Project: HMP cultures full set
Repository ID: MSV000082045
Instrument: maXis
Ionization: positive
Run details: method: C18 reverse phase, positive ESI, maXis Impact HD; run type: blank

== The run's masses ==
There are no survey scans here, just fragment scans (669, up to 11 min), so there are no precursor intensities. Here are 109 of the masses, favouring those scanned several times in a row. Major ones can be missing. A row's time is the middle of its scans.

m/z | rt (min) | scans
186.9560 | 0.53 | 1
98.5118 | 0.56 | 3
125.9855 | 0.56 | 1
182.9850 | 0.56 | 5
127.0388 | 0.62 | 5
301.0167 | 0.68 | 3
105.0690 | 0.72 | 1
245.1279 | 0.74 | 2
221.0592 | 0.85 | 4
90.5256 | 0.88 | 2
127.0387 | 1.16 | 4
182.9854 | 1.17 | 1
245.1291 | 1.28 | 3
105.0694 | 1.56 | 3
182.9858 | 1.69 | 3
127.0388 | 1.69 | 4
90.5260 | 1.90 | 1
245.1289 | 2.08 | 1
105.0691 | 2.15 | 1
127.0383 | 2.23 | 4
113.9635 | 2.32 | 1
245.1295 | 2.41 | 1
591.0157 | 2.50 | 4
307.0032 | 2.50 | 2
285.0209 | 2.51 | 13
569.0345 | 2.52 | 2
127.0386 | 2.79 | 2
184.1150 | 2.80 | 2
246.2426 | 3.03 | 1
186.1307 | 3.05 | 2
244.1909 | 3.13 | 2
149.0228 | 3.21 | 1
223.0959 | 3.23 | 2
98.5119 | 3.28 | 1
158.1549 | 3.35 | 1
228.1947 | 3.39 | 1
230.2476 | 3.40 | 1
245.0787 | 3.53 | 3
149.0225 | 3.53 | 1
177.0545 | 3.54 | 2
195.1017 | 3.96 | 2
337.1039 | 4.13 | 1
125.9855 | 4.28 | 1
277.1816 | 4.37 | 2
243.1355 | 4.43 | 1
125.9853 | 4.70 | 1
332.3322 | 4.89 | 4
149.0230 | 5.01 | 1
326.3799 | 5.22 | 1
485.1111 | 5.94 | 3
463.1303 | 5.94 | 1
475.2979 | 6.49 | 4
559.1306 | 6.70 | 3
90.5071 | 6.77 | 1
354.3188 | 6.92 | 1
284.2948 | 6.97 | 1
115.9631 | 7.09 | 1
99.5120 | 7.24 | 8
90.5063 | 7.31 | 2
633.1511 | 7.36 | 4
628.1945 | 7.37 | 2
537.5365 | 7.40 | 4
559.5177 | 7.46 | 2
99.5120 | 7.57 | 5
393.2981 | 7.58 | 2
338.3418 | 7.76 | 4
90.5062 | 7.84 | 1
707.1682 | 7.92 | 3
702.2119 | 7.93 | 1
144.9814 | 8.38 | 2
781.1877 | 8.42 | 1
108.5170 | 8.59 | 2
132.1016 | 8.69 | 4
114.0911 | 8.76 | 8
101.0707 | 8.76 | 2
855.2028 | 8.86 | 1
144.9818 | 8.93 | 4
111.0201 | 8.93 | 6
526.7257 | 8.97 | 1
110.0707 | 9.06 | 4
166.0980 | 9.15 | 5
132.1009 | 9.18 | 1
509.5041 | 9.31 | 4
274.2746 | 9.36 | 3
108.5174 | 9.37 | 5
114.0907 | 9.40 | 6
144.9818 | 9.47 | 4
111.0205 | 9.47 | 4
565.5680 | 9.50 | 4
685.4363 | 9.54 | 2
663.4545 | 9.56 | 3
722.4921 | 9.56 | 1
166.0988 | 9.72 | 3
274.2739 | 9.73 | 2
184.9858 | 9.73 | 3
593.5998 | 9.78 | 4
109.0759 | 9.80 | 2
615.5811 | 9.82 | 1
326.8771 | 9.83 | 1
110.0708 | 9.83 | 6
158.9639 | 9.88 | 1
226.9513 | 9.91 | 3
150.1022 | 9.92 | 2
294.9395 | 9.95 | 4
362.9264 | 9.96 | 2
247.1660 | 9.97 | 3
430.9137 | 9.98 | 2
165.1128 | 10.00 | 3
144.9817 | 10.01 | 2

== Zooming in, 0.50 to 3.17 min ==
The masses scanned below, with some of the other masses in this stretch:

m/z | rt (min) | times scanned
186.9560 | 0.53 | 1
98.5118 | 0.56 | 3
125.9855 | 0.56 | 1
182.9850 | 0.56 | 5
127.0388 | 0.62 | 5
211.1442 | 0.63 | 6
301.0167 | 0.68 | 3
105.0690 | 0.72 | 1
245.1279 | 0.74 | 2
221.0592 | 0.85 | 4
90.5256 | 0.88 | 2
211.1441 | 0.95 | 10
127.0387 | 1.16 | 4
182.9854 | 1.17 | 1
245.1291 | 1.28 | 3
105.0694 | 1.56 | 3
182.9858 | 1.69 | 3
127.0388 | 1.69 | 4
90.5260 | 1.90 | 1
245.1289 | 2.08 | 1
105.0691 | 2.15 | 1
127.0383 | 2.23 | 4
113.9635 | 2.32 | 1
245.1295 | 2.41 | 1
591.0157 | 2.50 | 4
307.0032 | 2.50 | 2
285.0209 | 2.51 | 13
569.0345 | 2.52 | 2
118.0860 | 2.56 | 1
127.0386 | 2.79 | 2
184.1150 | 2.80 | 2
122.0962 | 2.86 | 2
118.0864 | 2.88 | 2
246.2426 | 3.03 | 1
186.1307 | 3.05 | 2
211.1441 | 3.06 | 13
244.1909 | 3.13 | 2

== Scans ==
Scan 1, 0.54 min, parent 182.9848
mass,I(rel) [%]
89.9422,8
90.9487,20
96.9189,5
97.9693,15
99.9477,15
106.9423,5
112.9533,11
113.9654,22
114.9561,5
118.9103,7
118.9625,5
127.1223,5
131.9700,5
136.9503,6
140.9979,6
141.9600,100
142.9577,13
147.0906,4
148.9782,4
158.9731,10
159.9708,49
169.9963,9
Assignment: Reads as inorganic or metal-containing ion. (p = 0.80)

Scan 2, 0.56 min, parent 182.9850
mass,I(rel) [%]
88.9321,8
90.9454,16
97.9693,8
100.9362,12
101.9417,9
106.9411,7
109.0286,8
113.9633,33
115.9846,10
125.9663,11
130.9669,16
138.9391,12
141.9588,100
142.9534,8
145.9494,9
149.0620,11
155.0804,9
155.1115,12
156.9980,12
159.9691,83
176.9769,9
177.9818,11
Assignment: Reads as inorganic or metal-containing ion. (p = 0.80)

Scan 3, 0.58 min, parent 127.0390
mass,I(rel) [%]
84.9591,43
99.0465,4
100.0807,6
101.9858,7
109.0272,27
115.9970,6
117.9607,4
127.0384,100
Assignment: Ion formula C6H7O3+; adduct and structure open.

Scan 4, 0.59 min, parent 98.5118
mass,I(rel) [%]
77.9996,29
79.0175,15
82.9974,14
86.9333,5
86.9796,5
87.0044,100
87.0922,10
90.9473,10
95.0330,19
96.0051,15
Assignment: Not annotated.

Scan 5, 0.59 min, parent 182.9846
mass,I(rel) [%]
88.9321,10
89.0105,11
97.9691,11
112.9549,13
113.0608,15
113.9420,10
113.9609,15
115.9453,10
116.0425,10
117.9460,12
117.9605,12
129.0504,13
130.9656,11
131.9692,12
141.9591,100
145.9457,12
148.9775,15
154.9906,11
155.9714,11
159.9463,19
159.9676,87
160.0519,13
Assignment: Reads as inorganic or metal-containing ion. This scan alone may not settle the call. (p = 0.78)

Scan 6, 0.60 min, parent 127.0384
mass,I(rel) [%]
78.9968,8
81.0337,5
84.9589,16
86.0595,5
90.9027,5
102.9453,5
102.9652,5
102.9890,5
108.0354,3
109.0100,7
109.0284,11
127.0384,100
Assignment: Tentative composition C6H7O3+.

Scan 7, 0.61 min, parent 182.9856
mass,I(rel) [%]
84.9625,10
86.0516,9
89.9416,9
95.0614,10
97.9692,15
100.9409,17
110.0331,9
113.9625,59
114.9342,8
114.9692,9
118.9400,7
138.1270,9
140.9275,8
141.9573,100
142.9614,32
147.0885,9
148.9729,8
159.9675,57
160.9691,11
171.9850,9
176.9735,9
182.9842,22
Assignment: Reads as inorganic or metal-containing ion. This scan alone may not settle the call. (p = 0.77)

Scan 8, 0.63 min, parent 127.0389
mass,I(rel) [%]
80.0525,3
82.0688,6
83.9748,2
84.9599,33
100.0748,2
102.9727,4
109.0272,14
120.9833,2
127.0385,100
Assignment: Reads as inorganic or metal-containing ion. (p = 0.80)

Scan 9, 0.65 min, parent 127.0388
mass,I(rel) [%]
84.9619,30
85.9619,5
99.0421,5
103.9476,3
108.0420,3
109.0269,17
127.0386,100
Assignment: Tentative composition C6H7O3+.

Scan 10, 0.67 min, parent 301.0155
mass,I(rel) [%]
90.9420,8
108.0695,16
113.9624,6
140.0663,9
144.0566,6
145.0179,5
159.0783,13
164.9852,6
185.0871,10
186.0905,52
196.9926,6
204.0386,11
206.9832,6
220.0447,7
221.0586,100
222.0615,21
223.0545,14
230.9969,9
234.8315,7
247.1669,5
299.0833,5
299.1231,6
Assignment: Formula candidates: C10H10ClN4O3S+, score 0.10. Losses from the precursor: SO3 to 221.0586.

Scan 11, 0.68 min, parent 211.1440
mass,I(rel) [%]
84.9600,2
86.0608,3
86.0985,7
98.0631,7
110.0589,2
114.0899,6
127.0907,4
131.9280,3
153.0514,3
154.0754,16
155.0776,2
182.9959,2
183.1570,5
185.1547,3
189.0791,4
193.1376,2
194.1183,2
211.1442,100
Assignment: Fragments: 194.1183 C11H16NO2+, 114.0899 C6H12NO+, 110.0589 C6H8NO+, 86.0608 C4H8NO+. Ion formula C11H19N2O2+; adduct and structure open.

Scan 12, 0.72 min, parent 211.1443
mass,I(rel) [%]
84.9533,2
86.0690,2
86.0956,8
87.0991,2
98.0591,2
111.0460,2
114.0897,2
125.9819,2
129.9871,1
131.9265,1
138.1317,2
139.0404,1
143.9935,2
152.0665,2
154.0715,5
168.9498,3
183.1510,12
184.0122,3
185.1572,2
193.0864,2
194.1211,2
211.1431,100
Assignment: Ion formula C11H19N2O2+; adduct and structure open.

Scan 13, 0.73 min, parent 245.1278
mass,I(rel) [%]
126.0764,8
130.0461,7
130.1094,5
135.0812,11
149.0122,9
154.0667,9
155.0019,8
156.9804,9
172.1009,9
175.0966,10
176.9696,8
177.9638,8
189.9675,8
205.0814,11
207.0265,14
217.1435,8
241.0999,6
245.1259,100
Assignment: Tentative composition C14H17N2O2+. This scan alone may not settle the call.

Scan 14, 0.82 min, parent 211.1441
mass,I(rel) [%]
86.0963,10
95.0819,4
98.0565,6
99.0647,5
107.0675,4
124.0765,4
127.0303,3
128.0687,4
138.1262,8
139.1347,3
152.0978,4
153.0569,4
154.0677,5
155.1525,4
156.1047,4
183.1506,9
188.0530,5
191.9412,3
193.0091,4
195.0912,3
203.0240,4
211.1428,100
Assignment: [M+H]+ of C11H18N2O2; a weak lead is Cyclo(proline-leucine), CC(C)CC1NC(=O)C2CCCN2C1=O or something close to it.

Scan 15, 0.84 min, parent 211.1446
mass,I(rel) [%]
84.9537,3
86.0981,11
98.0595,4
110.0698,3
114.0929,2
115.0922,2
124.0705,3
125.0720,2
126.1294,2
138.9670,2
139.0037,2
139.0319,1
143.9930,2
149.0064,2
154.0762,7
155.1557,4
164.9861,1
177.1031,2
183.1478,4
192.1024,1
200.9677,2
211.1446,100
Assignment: Tentative composition C11H19N2O2+.

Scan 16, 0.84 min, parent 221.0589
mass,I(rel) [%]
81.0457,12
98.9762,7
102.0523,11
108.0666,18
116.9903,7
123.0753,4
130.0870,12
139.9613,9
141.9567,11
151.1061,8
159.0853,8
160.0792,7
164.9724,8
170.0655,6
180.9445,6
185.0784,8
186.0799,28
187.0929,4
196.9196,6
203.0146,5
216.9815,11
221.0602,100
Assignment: By mass alone: 130.0870 C6H12NO2+, 81.0457 C4H5N2+.

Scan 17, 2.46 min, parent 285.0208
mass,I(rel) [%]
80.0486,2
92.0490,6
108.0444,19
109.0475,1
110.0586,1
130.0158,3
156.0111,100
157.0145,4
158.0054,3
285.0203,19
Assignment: [M+H]+, C10H9ClN4O2S, Nc1ccc(S(=O)(=O)Nc2ccc(Cl)nn2)cc1, Sulfachloropyridazine [level 2] Could also be Sulfaclozine (Nc1ccc(S(=O)(=O)Nc2cncc(Cl)n2)cc1). Belongs to Benzene and substituted derivatives.

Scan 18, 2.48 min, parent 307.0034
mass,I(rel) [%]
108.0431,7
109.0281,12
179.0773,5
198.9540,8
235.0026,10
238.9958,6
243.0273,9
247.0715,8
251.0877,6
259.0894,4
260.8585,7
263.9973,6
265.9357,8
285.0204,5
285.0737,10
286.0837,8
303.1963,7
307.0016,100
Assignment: Elutes with scan 17, and the two masses fit one molecule, C10H9ClN4O2S, as [M+H]+ there and [M+Na]+ here. That would make the ion C10H9ClN4NaO2S+.

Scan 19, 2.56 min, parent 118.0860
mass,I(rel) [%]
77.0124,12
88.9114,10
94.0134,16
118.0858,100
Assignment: Tentative composition C5H12NO2+.

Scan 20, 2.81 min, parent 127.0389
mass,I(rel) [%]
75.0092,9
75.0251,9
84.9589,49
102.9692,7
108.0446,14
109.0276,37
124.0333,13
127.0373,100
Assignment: Ion formula C6H7O3+; adduct and structure open.

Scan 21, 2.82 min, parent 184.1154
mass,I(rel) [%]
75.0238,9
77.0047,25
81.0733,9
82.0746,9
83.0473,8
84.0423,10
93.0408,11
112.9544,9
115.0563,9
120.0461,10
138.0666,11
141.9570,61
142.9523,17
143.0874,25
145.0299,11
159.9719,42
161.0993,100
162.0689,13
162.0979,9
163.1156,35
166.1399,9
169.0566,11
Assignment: Tentative composition C10H18NS+. This scan alone may not settle the call. Much of the strong signal is not assigned to this ion.

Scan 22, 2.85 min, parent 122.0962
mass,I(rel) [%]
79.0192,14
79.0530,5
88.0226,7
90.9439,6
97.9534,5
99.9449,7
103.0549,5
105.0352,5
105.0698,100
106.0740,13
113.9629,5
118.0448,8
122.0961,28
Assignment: Ion formula C8H12N+; adduct and structure open. (p = 0.96) Class: Benzene and substituted derivatives. This scan alone may not settle the call.

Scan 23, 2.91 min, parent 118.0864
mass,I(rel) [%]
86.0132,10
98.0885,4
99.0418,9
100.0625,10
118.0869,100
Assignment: Tentative composition C5H12NO2+.

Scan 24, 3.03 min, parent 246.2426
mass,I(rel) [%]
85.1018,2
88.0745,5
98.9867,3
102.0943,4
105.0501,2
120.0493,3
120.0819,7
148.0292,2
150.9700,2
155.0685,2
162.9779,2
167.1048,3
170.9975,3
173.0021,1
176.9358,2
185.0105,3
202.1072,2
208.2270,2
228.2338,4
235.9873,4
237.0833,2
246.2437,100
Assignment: Peaks explained: 88.0745 C4H10NO+, 85.1018 C6H13+. Ion formula C14H32NO2+; adduct and structure open.

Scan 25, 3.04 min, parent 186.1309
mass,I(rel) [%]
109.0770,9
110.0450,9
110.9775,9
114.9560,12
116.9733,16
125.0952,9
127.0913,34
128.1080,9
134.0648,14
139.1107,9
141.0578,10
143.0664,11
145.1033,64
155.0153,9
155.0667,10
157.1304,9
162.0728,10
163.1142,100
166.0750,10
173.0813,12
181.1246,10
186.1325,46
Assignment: Unassigned.

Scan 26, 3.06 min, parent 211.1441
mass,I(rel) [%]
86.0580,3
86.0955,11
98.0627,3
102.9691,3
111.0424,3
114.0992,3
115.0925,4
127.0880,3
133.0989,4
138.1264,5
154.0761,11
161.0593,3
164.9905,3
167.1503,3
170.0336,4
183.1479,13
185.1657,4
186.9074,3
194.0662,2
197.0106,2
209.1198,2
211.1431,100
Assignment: [M+H]+ of C11H18N2O2; a weak lead is Cyclo(proline-leucine), CC(C)CC1NC(=O)C2CCCN2C1=O or something close to it.

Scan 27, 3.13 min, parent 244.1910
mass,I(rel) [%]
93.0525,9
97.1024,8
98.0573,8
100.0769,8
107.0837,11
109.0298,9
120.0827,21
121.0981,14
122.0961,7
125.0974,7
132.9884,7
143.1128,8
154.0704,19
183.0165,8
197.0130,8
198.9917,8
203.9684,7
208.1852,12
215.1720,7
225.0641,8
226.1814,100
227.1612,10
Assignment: Ion formula C13H26NO3+; adduct and structure open. This scan alone may not settle the call.

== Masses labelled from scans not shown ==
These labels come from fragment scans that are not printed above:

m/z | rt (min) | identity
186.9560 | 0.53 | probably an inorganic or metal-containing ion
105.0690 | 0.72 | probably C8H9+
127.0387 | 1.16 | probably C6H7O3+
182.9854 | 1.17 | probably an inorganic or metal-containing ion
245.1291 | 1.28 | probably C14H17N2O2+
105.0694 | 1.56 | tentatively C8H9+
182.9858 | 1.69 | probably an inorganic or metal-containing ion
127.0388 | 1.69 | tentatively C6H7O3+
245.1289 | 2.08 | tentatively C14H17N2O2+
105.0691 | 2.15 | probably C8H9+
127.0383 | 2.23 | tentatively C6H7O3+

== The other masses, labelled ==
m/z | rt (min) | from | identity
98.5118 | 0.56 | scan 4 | unlabelled
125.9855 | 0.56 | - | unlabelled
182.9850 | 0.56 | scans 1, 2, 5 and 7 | probably an inorganic or metal-containing ion
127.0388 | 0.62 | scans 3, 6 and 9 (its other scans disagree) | probably C6H7O3+
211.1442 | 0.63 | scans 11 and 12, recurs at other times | probably C11H19N2O2+ (perhaps background, or a peak's tail)
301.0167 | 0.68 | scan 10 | unlabelled
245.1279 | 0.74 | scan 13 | tentatively C14H17N2O2+
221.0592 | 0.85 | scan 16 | unlabelled
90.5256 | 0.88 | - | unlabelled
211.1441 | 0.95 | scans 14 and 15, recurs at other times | tentatively Cyclo(proline-leucine) or an isomer, C11H18N2O2 [M+H]+ (perhaps background, or a peak's tail)
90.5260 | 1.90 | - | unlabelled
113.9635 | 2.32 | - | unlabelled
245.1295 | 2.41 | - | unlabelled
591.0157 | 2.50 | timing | probably [2M+Na]+ of the molecule that gives 285.0209 (putatively Sulfachloropyridazine or an isomer), often an added standard
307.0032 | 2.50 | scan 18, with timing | probably [M+Na]+ of the molecule that gives 285.0209 (putatively Sulfachloropyridazine or an isomer), often an added standard
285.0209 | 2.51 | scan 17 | putatively Sulfachloropyridazine or an isomer, C10H9ClN4O2S [M+H]+, often an added standard
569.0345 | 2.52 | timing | probably [2M+H]+ of the molecule that gives 285.0209 (putatively Sulfachloropyridazine or an isomer), often an added standard
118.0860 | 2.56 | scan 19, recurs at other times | tentatively C5H12NO2+ (perhaps background, or a peak's tail)
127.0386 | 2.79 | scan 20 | probably C6H7O3+
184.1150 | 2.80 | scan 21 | tentatively C10H18NS+ (the spectrum may be mixed)
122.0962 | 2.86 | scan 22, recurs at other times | probably C8H12N+ (perhaps background, or a peak's tail)
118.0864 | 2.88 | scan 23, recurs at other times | tentatively C5H12NO2+ (perhaps background, or a peak's tail)
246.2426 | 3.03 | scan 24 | probably C14H32NO2+
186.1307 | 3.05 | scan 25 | unlabelled
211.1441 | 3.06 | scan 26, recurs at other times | tentatively Cyclo(proline-leucine) or an isomer, C11H18N2O2 [M+H]+ (perhaps background, or a peak's tail)
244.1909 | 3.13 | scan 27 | probably C13H26NO3+

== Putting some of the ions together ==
- At 2.51 min, 4 masses probably come from one molecule, putatively Sulfachloropyridazine or an isomer (C10H9ClN4O2S), often an added standard: 285.0209 [M+H]+, 307.0032 [M+Na]+, 569.0345 [2M+H]+ and 591.0157 [2M+Na]+.